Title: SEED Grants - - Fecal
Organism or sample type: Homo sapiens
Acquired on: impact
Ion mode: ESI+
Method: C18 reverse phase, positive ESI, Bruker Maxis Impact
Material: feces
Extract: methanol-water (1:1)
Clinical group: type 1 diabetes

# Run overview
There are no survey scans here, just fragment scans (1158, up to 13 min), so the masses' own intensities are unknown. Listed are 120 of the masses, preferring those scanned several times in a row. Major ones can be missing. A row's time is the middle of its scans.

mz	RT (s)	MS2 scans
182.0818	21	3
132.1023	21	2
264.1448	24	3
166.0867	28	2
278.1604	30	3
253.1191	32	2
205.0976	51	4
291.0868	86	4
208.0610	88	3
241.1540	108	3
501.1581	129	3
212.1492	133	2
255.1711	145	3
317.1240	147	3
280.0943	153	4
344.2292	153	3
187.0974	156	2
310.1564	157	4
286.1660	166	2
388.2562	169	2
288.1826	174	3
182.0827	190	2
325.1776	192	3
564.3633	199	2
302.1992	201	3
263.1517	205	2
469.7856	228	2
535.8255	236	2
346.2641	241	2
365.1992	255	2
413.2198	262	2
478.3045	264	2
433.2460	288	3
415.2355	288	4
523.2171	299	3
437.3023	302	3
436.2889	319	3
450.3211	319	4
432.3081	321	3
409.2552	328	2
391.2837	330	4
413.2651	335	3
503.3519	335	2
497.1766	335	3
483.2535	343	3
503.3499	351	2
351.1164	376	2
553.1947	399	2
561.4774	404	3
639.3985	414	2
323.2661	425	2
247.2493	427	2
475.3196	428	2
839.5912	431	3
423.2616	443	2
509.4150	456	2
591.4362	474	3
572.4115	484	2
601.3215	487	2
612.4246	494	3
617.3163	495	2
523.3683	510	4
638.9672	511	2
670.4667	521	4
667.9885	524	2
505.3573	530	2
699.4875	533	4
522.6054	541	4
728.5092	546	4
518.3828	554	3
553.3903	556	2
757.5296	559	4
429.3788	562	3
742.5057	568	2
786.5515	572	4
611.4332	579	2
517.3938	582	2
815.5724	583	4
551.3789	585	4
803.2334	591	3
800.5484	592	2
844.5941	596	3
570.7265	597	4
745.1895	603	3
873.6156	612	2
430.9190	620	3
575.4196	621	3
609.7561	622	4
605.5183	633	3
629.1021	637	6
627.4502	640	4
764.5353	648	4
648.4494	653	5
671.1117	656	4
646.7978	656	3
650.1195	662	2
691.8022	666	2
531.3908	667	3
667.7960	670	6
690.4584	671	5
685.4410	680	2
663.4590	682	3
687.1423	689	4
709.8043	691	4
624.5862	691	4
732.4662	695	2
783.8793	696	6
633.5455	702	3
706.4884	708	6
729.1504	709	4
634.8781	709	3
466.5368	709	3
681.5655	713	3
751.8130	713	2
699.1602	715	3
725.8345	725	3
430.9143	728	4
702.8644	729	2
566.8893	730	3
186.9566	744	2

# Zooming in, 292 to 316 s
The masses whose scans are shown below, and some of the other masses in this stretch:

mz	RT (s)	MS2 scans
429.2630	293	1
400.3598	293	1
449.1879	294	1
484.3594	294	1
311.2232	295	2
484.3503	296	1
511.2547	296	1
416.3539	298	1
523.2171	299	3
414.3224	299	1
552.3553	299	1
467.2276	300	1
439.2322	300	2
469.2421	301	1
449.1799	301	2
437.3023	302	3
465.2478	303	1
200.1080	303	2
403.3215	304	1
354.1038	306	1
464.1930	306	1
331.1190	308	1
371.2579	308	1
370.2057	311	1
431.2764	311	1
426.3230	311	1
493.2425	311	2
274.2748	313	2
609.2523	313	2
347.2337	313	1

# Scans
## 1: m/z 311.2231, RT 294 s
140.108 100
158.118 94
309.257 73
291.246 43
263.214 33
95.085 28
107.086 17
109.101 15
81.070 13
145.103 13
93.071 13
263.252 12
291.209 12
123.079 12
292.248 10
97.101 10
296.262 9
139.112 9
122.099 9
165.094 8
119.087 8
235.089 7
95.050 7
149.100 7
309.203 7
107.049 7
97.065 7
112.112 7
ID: Tentative composition C18H31O4+. A better scan would help confirm this. Some main peaks are unassigned, so the spectrum may be mixed.

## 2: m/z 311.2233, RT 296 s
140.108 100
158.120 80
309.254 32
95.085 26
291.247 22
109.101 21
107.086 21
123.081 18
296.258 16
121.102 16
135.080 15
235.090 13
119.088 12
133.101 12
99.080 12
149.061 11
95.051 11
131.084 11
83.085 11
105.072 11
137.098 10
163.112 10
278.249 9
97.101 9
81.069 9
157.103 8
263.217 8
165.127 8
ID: Tentative composition C18H31O4+. A better scan would help confirm this. Some main peaks are unassigned, so the spectrum may be mixed.

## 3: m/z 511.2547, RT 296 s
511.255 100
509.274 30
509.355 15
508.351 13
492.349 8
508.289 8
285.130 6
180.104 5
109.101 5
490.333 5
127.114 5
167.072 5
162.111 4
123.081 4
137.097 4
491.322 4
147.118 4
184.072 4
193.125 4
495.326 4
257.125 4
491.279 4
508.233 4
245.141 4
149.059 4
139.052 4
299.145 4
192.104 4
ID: Tentative composition C24H40NaO10+. A better scan would help confirm this.

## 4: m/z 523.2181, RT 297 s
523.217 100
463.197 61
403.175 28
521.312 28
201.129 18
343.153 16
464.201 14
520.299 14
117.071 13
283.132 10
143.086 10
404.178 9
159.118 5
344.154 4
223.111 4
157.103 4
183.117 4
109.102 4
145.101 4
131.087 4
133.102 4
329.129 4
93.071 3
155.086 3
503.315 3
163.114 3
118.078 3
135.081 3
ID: Ion C24H36NaO11+, likely [M+Na]+ of C24H36O11; structure open. A better scan would help confirm this.
Fragment ions: m/z 523.217 C24H36NaO11+ precursor; m/z 343.153 C18H24NaO5+ (C6H12O6 lost); m/z 201.129 C14H17O+; m/z 183.117 C14H15+; m/z 163.114 C11H15O+; m/z 159.118 C12H15+; m/z 157.103 C12H13+; m/z 155.086 C12H11+; m/z 143.086 C11H11+; m/z 135.081 C9H11O+; m/z 133.102 C10H13+; m/z 131.087 C10H11+; m/z 117.071 C9H9+; m/z 109.102 C8H13+; m/z 93.071 C7H9+

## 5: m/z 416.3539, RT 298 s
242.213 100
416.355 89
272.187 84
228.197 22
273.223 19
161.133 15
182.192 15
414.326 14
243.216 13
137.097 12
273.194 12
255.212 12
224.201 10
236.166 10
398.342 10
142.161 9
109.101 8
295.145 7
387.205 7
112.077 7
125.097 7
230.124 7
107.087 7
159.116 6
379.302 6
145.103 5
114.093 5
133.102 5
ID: Tentatively Tomatidine, CC1CCC2(NC1)OC1CC3C4CCC5CC(O)CCC5(C)C4CCC3(C)C1C2C (C27H45NO2, [M+H]+). Likely class: Steroids and steroid derivatives.
Structure candidates for C27H45NO2 [M+H]+, most likely first: Tomatidine, CC1CCC2(NC1)OC1CC3C4CCC5CC(O)CCC5(C)C4CCC3(C)C1C2C: 0.59; CC1=C(CCC(C)CN)OC2CC3C4CCC5CC(O)CCC5(C)C4CCC3(C)C12: 0.07; something else: 0.34
Fragment ions: m/z 416.355 C27H46NO2+ precursor; m/z 398.342 C27H44NO+ (H2O lost); m/z 273.223 C19H29O+ (C8H17NO lost); m/z 255.212 C19H27+ (C8H19NO2 lost); m/z 242.213 C14H28NO2+ (C13H18 lost); m/z 236.166 C14H22NO2+ (C13H24 lost); m/z 228.197 C13H26NO2+ (C14H20 lost); m/z 224.201 C14H26NO+ (C13H20O lost); m/z 182.192 C12H24N+; m/z 161.133 C12H17+; m/z 159.116 C12H15+; m/z 145.103 C11H13+; m/z 137.097 C9H13O+; m/z 133.102 C10H13+; m/z 125.097 C8H13O+; m/z 114.093 C6H12NO+; m/z 112.077 C6H10NO+; m/z 109.101 C8H13+; m/z 107.087 C8H11+

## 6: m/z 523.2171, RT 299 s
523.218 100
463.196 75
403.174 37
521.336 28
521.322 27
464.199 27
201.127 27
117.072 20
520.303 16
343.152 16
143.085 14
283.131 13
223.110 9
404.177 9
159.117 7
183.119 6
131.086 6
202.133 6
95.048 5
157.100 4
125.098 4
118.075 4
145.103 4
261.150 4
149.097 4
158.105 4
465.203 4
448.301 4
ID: Ion C24H36NaO11+, likely [M+Na]+ of C24H36O11; structure open.
Fragment ions: m/z 523.218 C24H36NaO11+ precursor; m/z 463.196 C22H32NaO9+ (C2H4O2 lost); m/z 343.152 C18H24NaO5+ (C6H12O6 lost); m/z 261.150 C16H21O3+; m/z 183.119 C14H15+; m/z 159.117 C12H15+; m/z 149.097 C10H13O+; m/z 145.103 C11H13+; m/z 131.086 C10H11+; m/z 125.098 C8H13O+; m/z 117.072 C9H9+

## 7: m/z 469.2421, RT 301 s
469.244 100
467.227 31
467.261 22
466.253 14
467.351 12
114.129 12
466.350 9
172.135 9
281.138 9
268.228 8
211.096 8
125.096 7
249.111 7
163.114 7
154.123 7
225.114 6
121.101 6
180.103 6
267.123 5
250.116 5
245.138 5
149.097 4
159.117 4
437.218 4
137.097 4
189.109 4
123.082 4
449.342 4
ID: Tentative composition C22H38NaO9+. Another ion of the same compound would help confirm this.

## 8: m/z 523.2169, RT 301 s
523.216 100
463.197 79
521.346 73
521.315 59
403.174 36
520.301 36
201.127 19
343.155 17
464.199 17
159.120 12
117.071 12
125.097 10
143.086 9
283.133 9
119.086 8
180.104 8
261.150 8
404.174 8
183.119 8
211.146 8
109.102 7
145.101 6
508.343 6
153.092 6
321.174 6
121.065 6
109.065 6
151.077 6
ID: Ion C24H36NaO11+, likely [M+Na]+ of C24H36O11; structure open.
Fragment ions: m/z 523.216 C24H36NaO11+ precursor; m/z 343.155 C18H24NaO5+ (C6H12O6 lost); m/z 261.150 C16H21O3+; m/z 183.119 C14H15+; m/z 153.092 C9H13O2+; m/z 151.077 C9H11O2+; m/z 145.101 C11H13+; m/z 143.086 C11H11+; m/z 125.097 C8H13O+; m/z 121.065 C8H9O+; m/z 119.086 C9H11+; m/z 117.071 C9H9+; m/z 109.102 C8H13+; m/z 109.065 C7H9O+

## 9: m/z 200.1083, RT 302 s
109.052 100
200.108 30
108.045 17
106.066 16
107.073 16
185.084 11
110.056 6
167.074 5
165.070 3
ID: [M+H]+ of C13H13NO; a weak lead is 3-(4-methylanilino)phenol, Cc1ccc(Nc2cccc(O)c2)cc1 or something close to it. Likely class: Benzene and substituted derivatives.
Fragment ions: m/z 200.108 C13H14NO+ precursor; m/z 108.045 C6H6NO+ (C7H8 lost); m/z 106.066 C7H8N+ (C6H6O lost)

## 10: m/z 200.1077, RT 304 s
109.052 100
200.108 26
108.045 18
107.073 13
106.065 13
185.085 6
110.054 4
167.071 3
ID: [M+H]+ of C13H13NO; a weak lead is 3-(4-methylanilino)phenol, Cc1ccc(Nc2cccc(O)c2)cc1 or something close to it. Likely class: Benzene and substituted derivatives.
Fragment ions: m/z 200.108 C13H14NO+ precursor; m/z 108.045 C6H6NO+ (C7H8 lost); m/z 106.065 C7H8N+ (C6H6O lost)

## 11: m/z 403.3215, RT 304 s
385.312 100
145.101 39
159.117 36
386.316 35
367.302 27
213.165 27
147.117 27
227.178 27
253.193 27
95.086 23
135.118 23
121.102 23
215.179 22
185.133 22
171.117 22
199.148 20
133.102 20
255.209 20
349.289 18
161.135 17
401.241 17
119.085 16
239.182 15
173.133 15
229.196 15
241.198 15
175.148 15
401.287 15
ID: Ion C26H43O3+, likely [M+H-2H2O]+ of C26H46O5; structure open.
Fragment ions: m/z 385.312 C26H41O2+ (H2O lost); m/z 367.302 C26H39O+ (2 H2O lost); m/z 349.289 C26H37+ (3 H2O lost); m/z 255.209 C19H27+ (C7H16O3 lost); m/z 241.198 C18H25+ (C8H18O3 lost); m/z 229.196 C17H25+ (C9H18O3 lost); m/z 227.178 C17H23+ (C9H20O3 lost); m/z 215.179 C16H23+ (C10H20O3 lost); m/z 213.165 C16H21+ (C10H22O3 lost); m/z 199.148 C15H19+; m/z 185.133 C14H17+; m/z 175.148 C13H19+; m/z 173.133 C13H17+; m/z 171.117 C13H15+; m/z 161.135 C12H17+; m/z 159.117 C12H15+; m/z 147.117 C11H15+; m/z 145.101 C11H13+; m/z 135.118 C10H15+; m/z 133.102 C10H13+; m/z 121.102 C9H13+; m/z 119.085 C9H11+; m/z 95.086 C7H11+

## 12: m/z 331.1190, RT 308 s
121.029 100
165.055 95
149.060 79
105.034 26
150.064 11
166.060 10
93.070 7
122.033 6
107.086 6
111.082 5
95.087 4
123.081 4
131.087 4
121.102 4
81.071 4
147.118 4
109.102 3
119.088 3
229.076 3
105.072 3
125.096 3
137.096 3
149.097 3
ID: Ion C18H19O6+, likely [M+H]+ of C18H18O6; structure open. A better scan would help confirm this.
Structure candidates for C18H18O6 [M+H]+, most likely first: O=C(OCCOCCOC(=O)c1ccc(O)cc1)c1ccccc1 (in silico): 0.12; O=C(OCCOCCOC(=O)c1ccccc1O)c1ccccc1 (in silico): 0.03; something else: 0.85
Fragment ions: m/z 165.055 C9H9O3+ (C9H10O3 lost); m/z 149.060 C9H9O2+ (C9H10O4 lost); m/z 123.081 C8H11O+; m/z 121.029 C7H5O2+; m/z 111.082 C7H11O+; m/z 107.086 C8H11+; m/z 105.034 C7H5O+; m/z 95.087 C7H11+; m/z 93.070 C7H9+

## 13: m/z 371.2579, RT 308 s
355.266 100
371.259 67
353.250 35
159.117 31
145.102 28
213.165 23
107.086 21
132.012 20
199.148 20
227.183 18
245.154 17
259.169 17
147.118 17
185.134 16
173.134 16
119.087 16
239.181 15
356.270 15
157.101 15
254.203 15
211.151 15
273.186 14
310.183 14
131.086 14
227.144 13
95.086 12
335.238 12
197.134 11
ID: Ion C24H35O3+, likely [M+H-2H2O]+ of C24H38O5; structure open. Likely class: Steroids and steroid derivatives.
Fragment ions: m/z 371.259 C24H35O3+ precursor; m/z 353.250 C24H33O2+ (H2O lost); m/z 335.238 C24H31O+ (2 H2O lost); m/z 273.186 C18H25O2+ (C6H10O lost); m/z 259.169 C17H23O2+ (C7H12O lost); m/z 245.154 C16H21O2+ (C8H14O lost); m/z 239.181 C18H23+ (C6H12O3 lost); m/z 227.144 C16H19O+ (C8H16O2 lost); m/z 213.165 C16H21+ (C8H14O3 lost); m/z 211.151 C16H19+ (C8H16O3 lost); m/z 199.148 C15H19+ (C9H16O3 lost); m/z 197.134 C15H17+ (C9H18O3 lost); m/z 185.134 C14H17+ (C10H18O3 lost); m/z 173.134 C13H17+ (C11H18O3 lost); m/z 159.117 C12H15+; m/z 157.101 C12H13+; m/z 147.118 C11H15+; m/z 145.102 C11H13+; m/z 131.086 C10H11+; m/z 119.087 C9H11+; m/z 107.086 C8H11+; m/z 95.086 C7H11+

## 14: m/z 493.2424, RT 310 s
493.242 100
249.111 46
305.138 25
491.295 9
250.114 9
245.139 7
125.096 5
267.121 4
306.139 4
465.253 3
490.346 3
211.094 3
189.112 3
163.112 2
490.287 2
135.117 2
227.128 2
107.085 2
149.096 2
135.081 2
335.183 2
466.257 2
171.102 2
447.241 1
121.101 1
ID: Tentative composition C24H38NaO9+. Another ion of the same compound would help confirm this.
Fragment ions: m/z 493.242 C24H38NaO9+ precursor; m/z 211.094 C9H16NaO4+; m/z 189.112 C9H17O4+; m/z 163.112 C11H15O+; m/z 135.117 C10H15+; m/z 125.096 C8H13O+

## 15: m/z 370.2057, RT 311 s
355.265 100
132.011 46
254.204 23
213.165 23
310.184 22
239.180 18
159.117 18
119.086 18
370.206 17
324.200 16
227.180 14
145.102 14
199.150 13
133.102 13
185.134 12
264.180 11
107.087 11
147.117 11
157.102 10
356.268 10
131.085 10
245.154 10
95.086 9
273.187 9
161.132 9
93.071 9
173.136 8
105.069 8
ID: Ion C19H32NO4S+, likely [M+H]+ of C19H31NO4S; structure open. A better scan would help confirm this.
Fragment ions: m/z 370.206 C19H32NO4S+ precursor; m/z 324.200 C18H30NO2S+ (CH2O2 lost); m/z 310.184 C17H28NO2S+ (C2H4O2 lost); m/z 264.180 C16H26NS+ (C3H6O4 lost); m/z 245.154 C16H21O2+; m/z 239.180 C18H23+; m/z 227.180 C17H23+; m/z 213.165 C16H21+; m/z 173.136 C10H21S+ (C9H11NO4 lost); m/z 161.132 C12H17+; m/z 159.117 C12H15+; m/z 157.102 C12H13+; m/z 147.117 C11H15+; m/z 145.102 C11H13+; m/z 133.102 C10H13+; m/z 132.011 C4H6NO2S+; m/z 131.085 C10H11+; m/z 119.086 C9H11+; m/z 107.087 C8H11+; m/z 105.069 C8H9+; m/z 95.086 C7H11+; m/z 93.071 C7H9+

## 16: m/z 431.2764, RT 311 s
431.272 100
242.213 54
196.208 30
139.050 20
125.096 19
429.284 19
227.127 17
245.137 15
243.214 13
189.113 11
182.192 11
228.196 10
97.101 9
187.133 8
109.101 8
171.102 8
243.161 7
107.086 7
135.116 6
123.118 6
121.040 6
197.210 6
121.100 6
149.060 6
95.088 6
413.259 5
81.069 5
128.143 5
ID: Tentative composition C24H40NaO5+. A better scan would help confirm this.

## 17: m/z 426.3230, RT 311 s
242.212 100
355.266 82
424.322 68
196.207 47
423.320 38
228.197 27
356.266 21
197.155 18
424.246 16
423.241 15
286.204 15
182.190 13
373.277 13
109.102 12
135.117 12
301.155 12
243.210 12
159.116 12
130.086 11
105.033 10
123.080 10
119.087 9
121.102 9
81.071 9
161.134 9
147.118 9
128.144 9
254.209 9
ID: Tentative composition C24H44NO5+. Likely class: Steroids and steroid derivatives.
Fragment ions: m/z 373.277 C24H37O3+ (2 H2O + NH3 lost); m/z 355.266 C24H35O2+; m/z 286.204 C15H28NO4+ (C9H16O lost); m/z 254.209 C15H28NO2+ (C9H16O3 lost); m/z 242.212 C14H28NO2+ (C10H16O3 lost); m/z 228.197 C13H26NO2+ (C11H18O3 lost); m/z 197.155 C12H21O2+; m/z 196.207 C13H26N+; m/z 182.190 C12H24N+; m/z 161.134 C12H17+; m/z 159.116 C12H15+; m/z 147.118 C11H15+; m/z 135.117 C10H15+; m/z 123.080 C8H11O+; m/z 121.102 C9H13+; m/z 119.087 C9H11+; m/z 109.102 C8H13+; m/z 105.033 C7H5O+; m/z 81.071 C6H9+

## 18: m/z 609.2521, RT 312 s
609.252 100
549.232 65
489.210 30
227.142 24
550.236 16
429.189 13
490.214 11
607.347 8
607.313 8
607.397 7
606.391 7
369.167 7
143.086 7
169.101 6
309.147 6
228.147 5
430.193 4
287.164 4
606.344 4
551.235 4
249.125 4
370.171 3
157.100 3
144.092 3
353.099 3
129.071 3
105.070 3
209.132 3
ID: Ion C28H42NaO13+, likely [M+Na]+ of C28H42O13; structure open. A better scan would help confirm this.
Fragment ions: m/z 609.252 C28H42NaO13+ precursor; m/z 549.232 C26H38NaO11+ (C2H4O2 lost); m/z 429.189 C22H30NaO7+ (C6H12O6 lost); m/z 369.167 C20H26NaO5+; m/z 249.125 C16H18NaO+; m/z 143.086 C11H11+; m/z 129.071 C10H9+; m/z 105.070 C8H9+

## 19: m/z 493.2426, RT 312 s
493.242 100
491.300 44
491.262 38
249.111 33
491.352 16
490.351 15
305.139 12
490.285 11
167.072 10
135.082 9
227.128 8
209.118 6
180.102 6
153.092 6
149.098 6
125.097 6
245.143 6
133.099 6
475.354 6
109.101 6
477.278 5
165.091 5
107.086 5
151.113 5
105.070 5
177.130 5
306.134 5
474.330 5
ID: Ion C24H38NaO9+, likely [M+Na]+ of C24H38O9; structure open. Another ion of the same compound would help confirm this.
Fragment ions: m/z 493.242 C24H38NaO9+ precursor; m/z 177.130 C12H17O+; m/z 167.072 C9H11O3+; m/z 165.091 C10H13O2+; m/z 153.092 C9H13O2+; m/z 151.113 C10H15O+; m/z 149.098 C10H13O+; m/z 135.082 C9H11O+; m/z 125.097 C8H13O+; m/z 107.086 C8H11+; m/z 105.070 C8H9+

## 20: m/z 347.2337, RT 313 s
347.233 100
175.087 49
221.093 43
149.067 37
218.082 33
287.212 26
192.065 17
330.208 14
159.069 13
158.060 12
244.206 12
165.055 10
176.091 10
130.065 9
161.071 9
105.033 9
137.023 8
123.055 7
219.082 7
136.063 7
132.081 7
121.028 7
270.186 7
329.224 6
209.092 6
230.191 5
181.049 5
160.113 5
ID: The ion is C20H31N2O3+. A better scan would help confirm this.
Fragment ions: m/z 347.233 C20H31N2O3+ precursor; m/z 330.208 C20H28NO3+ (NH3 lost); m/z 329.224 C20H29N2O2+ (H2O lost); m/z 287.212 C18H27N2O+ (C2H4O2 lost); m/z 270.186 C18H24NO+ (C2H7NO2 lost); m/z 244.206 C17H26N+ (C3H5NO3 lost); m/z 230.191 C16H24N+ (C4H7NO3 lost); m/z 221.093 C11H13N2O3+ (C9H18 lost); m/z 218.082 C12H12NO3+ (C8H19N lost); m/z 209.092 C10H13N2O3+ (C10H18 lost); m/z 192.065 C10H10NO3+ (C10H21N lost); m/z 175.087 C10H11N2O+ (C10H20O2 lost); m/z 165.055 C9H9O3+ (C11H22N2 lost); m/z 161.071 C9H9N2O+ (C11H22O2 lost); m/z 160.113 C11H14N+ (C9H17NO3 lost); m/z 158.060 C10H8NO+ (C10H23NO2 lost); m/z 137.023 C7H5O3+; m/z 132.081 C9H10N+; m/z 130.065 C9H8N+; m/z 123.055 C6H7N2O+; m/z 121.028 C7H5O2+; m/z 105.033 C7H5O+

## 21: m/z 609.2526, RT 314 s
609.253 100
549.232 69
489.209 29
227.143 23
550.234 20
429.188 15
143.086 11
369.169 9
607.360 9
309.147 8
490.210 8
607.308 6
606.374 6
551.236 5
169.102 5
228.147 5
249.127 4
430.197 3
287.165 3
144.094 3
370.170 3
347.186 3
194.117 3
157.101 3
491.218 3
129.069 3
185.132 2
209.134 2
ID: Ion C28H42NaO13+, likely [M+Na]+ of C28H42O13; structure open. A better scan would help confirm this.
Fragment ions: m/z 609.253 C28H42NaO13+ precursor; m/z 549.232 C26H38NaO11+ (C2H4O2 lost); m/z 429.188 C22H30NaO7+ (C6H12O6 lost); m/z 369.169 C20H26NaO5+; m/z 169.102 C13H13+; m/z 143.086 C11H11+

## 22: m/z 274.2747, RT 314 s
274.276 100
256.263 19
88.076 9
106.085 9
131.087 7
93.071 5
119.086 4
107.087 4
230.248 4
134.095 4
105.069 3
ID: [M+H]+ of C16H35NO2; probably Lauryldiethanolamine, CCCCCCCCCCCCN(CCO)CCO or a near isomer. Likely class: Fatty Acyls.
Fragment ions: m/z 274.276 C16H36NO2+ precursor; m/z 256.263 C16H34NO+ (H2O lost); m/z 230.248 C14H32NO+ (C2H4O lost); m/z 106.085 C4H12NO2+ (C12H24 lost); m/z 93.071 C7H9+; m/z 88.076 C4H10NO+ (C12H26O lost)

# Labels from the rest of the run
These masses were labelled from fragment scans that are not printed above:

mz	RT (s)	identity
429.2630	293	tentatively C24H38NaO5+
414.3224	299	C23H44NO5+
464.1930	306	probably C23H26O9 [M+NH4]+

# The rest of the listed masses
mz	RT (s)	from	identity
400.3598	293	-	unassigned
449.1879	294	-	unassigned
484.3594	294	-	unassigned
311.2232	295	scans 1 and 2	tentatively C18H31O4+ (the spectrum may be mixed)
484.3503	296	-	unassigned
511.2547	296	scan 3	tentatively C24H40NaO10+
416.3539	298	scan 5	tentatively Tomatidine, C27H45NO2 [M+H]+
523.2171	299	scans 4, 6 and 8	probably C24H36O11 [M+Na]+
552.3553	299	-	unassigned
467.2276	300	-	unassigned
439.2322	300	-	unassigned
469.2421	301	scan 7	tentatively C22H38NaO9+
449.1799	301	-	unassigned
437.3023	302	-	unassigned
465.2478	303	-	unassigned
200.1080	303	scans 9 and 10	tentatively 3-(4-methylanilino)phenol or an isomer, C13H13NO [M+H]+
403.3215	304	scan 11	probably C26H46O5 [M+H-2H2O]+
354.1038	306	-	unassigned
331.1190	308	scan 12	probably C18H18O6 [M+H]+
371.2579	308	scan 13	probably C24H38O5 [M+H-2H2O]+
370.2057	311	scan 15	probably C19H31NO4S [M+H]+
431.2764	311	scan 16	tentatively C24H40NaO5+
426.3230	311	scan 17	tentatively C24H44NO5+
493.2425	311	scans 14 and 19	probably C24H38O9 [M+Na]+
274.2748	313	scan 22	likely Lauryldiethanolamine or an isomer, C16H35NO2 [M+H]+, usually a lab contaminant
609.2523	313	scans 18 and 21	probably C28H42O13 [M+Na]+
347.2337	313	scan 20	probably C20H31N2O3+